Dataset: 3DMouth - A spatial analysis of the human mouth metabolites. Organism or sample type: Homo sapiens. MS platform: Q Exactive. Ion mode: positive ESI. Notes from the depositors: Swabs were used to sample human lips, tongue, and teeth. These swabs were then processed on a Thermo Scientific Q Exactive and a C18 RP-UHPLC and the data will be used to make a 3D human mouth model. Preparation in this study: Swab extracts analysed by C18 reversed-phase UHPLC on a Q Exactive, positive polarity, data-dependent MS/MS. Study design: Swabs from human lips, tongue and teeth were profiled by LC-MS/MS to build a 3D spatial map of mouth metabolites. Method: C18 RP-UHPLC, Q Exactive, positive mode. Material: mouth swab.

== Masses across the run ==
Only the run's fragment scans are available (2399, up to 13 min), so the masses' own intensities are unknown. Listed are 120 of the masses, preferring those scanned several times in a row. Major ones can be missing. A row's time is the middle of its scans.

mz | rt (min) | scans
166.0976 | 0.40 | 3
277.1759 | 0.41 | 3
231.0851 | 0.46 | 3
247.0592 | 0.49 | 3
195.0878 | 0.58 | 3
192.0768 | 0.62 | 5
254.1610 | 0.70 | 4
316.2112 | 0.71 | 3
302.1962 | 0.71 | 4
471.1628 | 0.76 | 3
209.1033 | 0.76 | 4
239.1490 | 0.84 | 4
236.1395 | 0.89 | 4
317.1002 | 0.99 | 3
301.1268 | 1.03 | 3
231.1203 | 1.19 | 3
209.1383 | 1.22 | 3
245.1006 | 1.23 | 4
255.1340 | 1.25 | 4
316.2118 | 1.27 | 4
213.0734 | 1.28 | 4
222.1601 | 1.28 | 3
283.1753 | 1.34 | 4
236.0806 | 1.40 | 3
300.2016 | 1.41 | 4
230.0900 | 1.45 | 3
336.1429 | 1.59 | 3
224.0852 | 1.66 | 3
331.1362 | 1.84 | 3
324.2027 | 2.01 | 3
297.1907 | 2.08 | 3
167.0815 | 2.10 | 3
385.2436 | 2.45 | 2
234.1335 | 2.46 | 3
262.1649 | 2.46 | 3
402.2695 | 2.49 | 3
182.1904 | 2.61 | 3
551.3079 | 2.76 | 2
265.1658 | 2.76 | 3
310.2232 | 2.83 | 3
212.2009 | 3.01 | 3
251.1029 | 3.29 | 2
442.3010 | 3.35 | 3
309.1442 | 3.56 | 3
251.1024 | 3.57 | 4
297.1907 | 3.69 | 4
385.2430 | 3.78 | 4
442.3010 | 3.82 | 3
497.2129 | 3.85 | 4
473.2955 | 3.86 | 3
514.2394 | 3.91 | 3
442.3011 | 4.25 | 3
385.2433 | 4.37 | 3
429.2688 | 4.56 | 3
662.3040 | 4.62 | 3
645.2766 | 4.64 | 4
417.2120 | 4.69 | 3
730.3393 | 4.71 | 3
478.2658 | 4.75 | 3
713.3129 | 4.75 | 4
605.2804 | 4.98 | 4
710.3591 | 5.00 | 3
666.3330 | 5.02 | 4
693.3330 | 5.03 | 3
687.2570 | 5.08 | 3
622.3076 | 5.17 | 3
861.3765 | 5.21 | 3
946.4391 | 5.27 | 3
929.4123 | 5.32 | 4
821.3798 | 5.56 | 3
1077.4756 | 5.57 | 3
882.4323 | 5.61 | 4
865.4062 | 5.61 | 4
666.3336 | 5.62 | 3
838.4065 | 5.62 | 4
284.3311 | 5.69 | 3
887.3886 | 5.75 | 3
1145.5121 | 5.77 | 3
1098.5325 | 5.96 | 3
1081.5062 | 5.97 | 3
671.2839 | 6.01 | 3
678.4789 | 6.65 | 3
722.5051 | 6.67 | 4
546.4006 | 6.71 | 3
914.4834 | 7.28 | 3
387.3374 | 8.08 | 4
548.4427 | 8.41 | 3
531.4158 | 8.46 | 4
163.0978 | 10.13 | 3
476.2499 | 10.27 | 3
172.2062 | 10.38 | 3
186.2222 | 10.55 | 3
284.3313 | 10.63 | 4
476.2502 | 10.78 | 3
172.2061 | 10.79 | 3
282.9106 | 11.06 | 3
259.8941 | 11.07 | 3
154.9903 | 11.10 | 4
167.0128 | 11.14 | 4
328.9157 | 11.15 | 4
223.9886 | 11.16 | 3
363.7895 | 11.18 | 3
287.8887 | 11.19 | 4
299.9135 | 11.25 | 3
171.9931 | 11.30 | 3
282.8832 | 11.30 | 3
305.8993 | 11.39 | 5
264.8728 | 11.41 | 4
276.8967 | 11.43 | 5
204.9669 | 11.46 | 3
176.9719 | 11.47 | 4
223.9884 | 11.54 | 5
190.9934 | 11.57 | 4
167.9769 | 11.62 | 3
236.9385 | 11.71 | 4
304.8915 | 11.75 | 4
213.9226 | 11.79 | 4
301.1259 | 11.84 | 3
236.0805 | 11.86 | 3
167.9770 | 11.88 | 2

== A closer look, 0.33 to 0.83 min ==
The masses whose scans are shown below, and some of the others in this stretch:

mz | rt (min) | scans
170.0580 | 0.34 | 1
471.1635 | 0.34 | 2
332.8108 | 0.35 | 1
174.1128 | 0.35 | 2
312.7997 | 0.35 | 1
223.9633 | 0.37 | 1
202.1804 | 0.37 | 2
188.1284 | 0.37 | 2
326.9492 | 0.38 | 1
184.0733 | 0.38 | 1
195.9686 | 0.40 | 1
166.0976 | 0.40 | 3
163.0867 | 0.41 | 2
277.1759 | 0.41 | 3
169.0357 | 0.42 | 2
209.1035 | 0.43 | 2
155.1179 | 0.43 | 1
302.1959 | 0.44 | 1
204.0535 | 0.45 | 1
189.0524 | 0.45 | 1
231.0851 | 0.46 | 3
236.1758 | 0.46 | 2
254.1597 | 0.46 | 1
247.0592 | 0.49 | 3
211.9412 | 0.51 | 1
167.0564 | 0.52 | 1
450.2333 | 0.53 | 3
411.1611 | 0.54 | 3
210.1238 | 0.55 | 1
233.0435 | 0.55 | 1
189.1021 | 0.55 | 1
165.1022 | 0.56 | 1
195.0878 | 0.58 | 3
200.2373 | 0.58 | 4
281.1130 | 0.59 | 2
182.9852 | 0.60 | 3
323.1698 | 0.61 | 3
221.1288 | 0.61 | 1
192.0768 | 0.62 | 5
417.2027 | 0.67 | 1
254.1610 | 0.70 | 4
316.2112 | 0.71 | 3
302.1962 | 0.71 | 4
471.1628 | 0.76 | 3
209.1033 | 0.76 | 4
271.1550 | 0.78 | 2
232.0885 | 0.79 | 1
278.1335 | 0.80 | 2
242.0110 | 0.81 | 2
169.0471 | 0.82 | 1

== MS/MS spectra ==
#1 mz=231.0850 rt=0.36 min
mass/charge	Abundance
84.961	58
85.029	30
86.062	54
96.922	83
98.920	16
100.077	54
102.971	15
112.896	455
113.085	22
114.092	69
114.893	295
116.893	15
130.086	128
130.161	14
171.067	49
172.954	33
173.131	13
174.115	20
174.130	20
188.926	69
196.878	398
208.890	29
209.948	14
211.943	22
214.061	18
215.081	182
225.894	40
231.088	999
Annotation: Ion formula probably C9H12N4NaO2+. Another ion of the same compound would help confirm this.

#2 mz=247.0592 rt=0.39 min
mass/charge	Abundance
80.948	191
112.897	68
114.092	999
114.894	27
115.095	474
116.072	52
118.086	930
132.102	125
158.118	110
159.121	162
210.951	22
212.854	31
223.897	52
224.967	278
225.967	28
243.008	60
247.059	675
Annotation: Fragments with one fitting formula: 118.086 C5H12NO2+, 116.072 C5H10NO2+.

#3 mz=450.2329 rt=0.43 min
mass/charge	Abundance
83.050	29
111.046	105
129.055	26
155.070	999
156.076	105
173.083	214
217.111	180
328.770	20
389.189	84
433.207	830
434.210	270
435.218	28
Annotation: The ion is C20H36NO10+. Class: Carboxylic acids and derivatives.
Peaks:
  111.046 C6H7O2+
  433.207 C20H33O10+ loss of NH3

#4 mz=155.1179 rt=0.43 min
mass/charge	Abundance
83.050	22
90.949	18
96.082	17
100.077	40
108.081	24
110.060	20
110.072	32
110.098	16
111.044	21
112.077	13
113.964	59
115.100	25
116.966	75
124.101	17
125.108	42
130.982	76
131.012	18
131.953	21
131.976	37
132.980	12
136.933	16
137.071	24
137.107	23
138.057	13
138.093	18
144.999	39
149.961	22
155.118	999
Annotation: Ion C8H15N2O+, likely [M+H]+ of C8H14N2O; structure open.

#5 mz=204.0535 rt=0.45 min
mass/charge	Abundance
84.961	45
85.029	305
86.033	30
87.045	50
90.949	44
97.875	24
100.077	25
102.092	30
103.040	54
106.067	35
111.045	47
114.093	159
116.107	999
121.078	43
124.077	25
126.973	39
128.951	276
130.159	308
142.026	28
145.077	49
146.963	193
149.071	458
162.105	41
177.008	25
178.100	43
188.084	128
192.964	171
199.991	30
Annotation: Ion formula probably C8H11KN3O+. Another ion of the same compound would help confirm this. Much of the strong signal is not assigned to this ion.

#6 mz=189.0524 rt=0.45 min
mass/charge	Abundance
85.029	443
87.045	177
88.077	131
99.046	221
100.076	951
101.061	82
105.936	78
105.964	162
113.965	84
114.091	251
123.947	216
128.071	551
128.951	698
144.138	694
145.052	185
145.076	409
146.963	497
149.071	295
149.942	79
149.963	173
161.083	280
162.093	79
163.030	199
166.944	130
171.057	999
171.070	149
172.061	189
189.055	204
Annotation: Ion formula probably C11H9O3+. May be an in-source fragment. Much of the strong signal is not assigned to this ion.

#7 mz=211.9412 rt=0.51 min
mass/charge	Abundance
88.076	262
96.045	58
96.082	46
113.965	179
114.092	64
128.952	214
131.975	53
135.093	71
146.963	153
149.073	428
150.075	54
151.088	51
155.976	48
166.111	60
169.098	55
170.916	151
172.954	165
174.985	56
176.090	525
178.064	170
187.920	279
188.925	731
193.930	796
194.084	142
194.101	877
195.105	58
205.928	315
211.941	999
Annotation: Reads as iron adduct ion (FeC3H7NO4Cl+). A better scan would help confirm this.

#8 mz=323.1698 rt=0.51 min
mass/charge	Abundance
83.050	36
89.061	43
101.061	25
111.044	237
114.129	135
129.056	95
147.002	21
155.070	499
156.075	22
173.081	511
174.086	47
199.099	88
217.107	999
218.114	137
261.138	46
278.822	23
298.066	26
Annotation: The ion is C14H27O8+. Class: Fatty Acyls.
Peaks:
  89.061 C4H9O2+
  111.044 C6H7O2+
  129.056 C6H9O3+ loss of C8H18O5
  217.107 C10H17O5+ loss of C4H10O3

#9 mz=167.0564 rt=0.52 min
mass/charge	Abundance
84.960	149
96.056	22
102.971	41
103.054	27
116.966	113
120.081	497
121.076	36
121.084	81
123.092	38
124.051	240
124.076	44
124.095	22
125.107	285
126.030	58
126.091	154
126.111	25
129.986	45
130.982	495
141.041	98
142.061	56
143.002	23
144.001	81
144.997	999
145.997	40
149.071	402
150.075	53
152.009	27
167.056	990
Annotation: Ion formula probably C6H7N4O2+. The call may need more than this one scan. Much of the strong signal is not assigned to this ion.

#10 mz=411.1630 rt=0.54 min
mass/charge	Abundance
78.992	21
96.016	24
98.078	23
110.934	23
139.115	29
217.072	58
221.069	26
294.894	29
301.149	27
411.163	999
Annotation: The ion is C18H28NaO9+. Another ion of the same compound would help confirm this.

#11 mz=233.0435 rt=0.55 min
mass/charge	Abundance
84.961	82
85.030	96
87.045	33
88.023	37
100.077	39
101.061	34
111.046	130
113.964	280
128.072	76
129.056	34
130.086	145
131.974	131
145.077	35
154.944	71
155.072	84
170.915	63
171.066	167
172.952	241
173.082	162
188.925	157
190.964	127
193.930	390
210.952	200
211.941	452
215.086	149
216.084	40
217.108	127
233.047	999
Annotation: Likely inorganic or metal-containing ion. A better scan would help confirm this.

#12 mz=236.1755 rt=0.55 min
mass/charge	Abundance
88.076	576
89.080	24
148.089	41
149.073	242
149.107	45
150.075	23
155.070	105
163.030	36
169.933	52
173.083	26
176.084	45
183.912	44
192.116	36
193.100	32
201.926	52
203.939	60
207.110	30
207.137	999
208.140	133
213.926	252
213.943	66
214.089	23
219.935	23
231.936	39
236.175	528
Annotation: Fragments with one fitting formula: 88.076 C4H10NO+. Tentative formulas, best first: C13H22N3O+ 0.14.

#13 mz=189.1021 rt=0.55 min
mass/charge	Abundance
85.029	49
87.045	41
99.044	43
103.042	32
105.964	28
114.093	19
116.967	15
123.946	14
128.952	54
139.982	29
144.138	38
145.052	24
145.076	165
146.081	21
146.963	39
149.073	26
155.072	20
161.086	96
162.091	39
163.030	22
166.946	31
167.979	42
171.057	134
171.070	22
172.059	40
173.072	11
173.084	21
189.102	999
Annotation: Ion C11H13N2O+, likely [M+H]+ of C11H12N2O; structure open.

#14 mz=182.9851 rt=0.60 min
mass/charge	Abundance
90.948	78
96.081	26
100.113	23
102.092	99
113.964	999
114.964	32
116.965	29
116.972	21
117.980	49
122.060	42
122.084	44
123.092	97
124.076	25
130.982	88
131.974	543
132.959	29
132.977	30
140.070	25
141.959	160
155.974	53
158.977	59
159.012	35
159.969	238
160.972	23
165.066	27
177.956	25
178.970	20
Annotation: Likely inorganic or metal-containing ion.

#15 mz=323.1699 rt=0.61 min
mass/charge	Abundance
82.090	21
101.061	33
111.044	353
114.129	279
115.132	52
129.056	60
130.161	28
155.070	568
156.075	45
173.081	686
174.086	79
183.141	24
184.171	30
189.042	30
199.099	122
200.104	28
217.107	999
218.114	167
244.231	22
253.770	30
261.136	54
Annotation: The ion is C14H27O8+.
Peaks:
  111.044 C6H7O2+
  129.056 C6H9O3+ loss of C8H18O5
  217.107 C10H17O5+ loss of C4H10O3
  261.136 C12H21O6+ loss of C2H6O2

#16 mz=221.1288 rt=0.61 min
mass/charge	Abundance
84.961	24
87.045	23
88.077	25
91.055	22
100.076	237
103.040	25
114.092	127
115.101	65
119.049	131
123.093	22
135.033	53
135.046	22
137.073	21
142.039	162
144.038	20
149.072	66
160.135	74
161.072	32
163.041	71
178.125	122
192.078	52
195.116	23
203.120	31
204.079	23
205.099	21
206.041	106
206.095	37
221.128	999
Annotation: Ion formula probably C12H17N2O2+.
Peaks:
  87.045 C4H7O2+ loss of C8H10N2
  88.077 C4H10NO+ loss of C8H7NO
  91.055 C7H7+ loss of C5H10N2O2
  100.076 C5H10NO+ loss of C7H7NO
  114.092 C6H12NO+ loss of C6H5NO
  119.049 C8H7O+ loss of C4H10N2O
  123.093 C7H11N2+ loss of C5H6O2
  135.046 C8H7O2+ loss of C4H10N2
  137.073 C7H9N2O+ loss of C5H8O
  149.072 C8H9N2O+ loss of C4H8O
  161.072 C9H9N2O+ loss of C3H8O
  178.125 C11H16NO+ loss of HNCO
  195.116 C10H15N2O2+ loss of C2H2
  203.120 C12H15N2O+ loss of H2O
  205.099 C11H13N2O2+ loss of CH4
  221.128 C12H17N2O2+ (precursor)

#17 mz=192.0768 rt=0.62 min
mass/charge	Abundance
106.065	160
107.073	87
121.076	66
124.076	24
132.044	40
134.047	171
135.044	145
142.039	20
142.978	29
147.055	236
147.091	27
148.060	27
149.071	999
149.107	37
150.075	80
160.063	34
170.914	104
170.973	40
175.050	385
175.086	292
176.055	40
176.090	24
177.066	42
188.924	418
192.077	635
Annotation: Ion C9H10N3O2+, likely [M+H]+ of C9H9N3O2; structure open.
Peaks:
  106.065 C7H8N+ loss of C2H2N2O2
  121.076 C7H9N2+ loss of C2HNO2
  132.044 C8H6NO+ loss of CH4N2O
  135.044 C8H7O2+ loss of CH3N3
  147.055 C8H7N2O+ loss of CH3NO
  149.071 C8H9N2O+ loss of HNCO
  175.050 C9H7N2O2+ loss of NH3
  192.077 C9H10N3O2+ (precursor)

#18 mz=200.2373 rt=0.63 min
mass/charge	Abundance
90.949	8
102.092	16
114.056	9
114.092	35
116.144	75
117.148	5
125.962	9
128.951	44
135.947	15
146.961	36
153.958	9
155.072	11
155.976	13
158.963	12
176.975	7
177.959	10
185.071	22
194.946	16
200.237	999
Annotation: Ion formula probably C13H30N+. A better scan would help confirm this.

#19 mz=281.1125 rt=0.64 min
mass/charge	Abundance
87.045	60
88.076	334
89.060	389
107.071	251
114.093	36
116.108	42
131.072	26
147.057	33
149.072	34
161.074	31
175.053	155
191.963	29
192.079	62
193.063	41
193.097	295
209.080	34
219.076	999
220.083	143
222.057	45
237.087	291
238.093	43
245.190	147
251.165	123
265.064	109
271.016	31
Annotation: Ion formula probably C13H17N2O5+. A better scan would help confirm this.
Peaks:
  87.045 C4H7O2+ loss of C9H10N2O3
  88.076 C4H10NO+ loss of C9H7NO4
  89.060 C4H9O2+ loss of C9H8N2O3
  107.071 C4H11O3+ loss of C9H6N2O2
  175.053 C9H7N2O2+ loss of C4H10O3
  193.063 C9H9N2O3+ loss of C4H8O2
  193.097 C10H13N2O2+ loss of C3H4O3
  219.076 C11H11N2O3+ loss of C2H6O2
  237.087 C11H13N2O4+ loss of C2H4O
Structure candidates for C13H18N2O6 [M+H-H2O]+, most likely first:
  Cc1ccc(NC(=O)OCCO)cc1NC(=O)OCCO 0.16
  something else 0.84

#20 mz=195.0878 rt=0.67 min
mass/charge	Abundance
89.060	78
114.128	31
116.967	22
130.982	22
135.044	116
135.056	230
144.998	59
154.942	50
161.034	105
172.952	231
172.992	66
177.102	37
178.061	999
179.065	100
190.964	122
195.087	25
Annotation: The ion is C8H11N4O2+.
Peaks:
  135.056 C7H7N2O+ loss of CH4N2O
  178.061 C8H8N3O2+ loss of NH3
  195.087 C8H11N4O2+ (precursor)
Structure candidates for C8H10N4O2 [M+H]+, most likely first:
  [3-(carbamoylamino)phenyl]urea, NC(=O)Nc1cccc(NC(N)=O)c1 0.38
  3-(2-carbamoylhydrazinyl)benzamide, NC(=O)NNc1cccc(C(N)=O)c1 0.04
  something else 0.58

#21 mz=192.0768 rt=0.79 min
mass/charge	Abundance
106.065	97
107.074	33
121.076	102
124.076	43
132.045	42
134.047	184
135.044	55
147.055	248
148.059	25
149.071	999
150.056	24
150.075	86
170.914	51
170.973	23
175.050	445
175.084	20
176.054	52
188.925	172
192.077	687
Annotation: The ion is C9H10N3O2+.
Peaks:
  106.065 C7H8N+ loss of C2H2N2O2
  121.076 C7H9N2+ loss of C2HNO2
  124.076 C7H10NO+ loss of C2N2O
  132.045 C8H6NO+ loss of CH4N2O
  135.044 C8H7O2+ loss of CH3N3
  147.055 C8H7N2O+ loss of CH3NO
  149.071 C8H9N2O+ loss of HNCO
  175.050 C9H7N2O2+ loss of NH3
  192.077 C9H10N3O2+ (precursor)

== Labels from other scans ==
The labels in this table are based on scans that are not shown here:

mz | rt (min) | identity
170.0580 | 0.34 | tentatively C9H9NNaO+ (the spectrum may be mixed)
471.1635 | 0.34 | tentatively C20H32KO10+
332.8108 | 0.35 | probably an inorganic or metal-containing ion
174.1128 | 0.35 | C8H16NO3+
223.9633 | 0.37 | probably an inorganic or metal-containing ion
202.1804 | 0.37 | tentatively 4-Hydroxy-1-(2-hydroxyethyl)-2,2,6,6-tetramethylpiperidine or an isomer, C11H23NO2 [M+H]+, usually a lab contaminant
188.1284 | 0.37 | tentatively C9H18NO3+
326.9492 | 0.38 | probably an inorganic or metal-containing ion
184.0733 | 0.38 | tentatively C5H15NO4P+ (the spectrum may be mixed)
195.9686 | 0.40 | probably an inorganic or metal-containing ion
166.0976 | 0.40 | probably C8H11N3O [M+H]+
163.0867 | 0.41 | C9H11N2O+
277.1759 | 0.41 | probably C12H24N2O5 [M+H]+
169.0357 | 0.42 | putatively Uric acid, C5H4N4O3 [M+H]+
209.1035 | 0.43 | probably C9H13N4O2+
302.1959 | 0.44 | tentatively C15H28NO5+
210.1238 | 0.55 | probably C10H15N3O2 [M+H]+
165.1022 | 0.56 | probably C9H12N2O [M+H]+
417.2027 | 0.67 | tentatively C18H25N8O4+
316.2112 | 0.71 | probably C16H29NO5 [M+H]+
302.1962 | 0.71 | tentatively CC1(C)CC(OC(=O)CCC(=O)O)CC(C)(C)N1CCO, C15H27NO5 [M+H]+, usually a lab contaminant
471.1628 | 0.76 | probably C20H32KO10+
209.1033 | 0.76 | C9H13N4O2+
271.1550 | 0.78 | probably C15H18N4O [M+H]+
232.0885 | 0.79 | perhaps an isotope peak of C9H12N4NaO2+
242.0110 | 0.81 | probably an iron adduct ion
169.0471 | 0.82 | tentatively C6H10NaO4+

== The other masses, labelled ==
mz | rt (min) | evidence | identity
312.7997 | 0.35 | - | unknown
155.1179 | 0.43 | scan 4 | probably C8H14N2O [M+H]+
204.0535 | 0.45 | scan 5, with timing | probably [M+K]+ of the molecule that gives 166.0976 (C8H11N3O)
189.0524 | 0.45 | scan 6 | tentatively C11H9O3+ (the spectrum may be mixed)
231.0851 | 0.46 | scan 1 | tentatively C9H12N4NaO2+
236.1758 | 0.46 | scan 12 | unknown
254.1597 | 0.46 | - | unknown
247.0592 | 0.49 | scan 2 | unknown
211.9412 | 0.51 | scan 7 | probably an iron adduct ion
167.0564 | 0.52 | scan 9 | tentatively C6H7N4O2+ (the spectrum may be mixed)
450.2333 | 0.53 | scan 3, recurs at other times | C20H36NO10+ (perhaps background, or a peak's tail)
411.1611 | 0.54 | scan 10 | probably C18H28NaO9+
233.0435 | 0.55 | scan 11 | probably an inorganic or metal-containing ion
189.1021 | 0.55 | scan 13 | probably C11H12N2O [M+H]+
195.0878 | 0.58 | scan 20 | C8H11N4O2+
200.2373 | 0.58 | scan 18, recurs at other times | tentatively C13H30N+ (perhaps background, or a peak's tail)
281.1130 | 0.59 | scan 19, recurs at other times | tentatively C13H17N2O5+ (perhaps background, or a peak's tail)
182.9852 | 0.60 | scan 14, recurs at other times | probably an inorganic or metal-containing ion (perhaps background, or a peak's tail)
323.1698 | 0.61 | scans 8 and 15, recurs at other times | C14H27O8+ (perhaps background, or a peak's tail)
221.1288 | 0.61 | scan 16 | tentatively C12H17N2O2+
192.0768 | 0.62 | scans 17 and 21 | probably C9H9N3O2 [M+H]+
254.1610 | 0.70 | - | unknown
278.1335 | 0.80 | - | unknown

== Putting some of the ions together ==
- At 0.40 min, 2 masses probably come from one molecule, C8H11N3O: 166.0976 [M+H]+ and 204.0535 [M+K]+.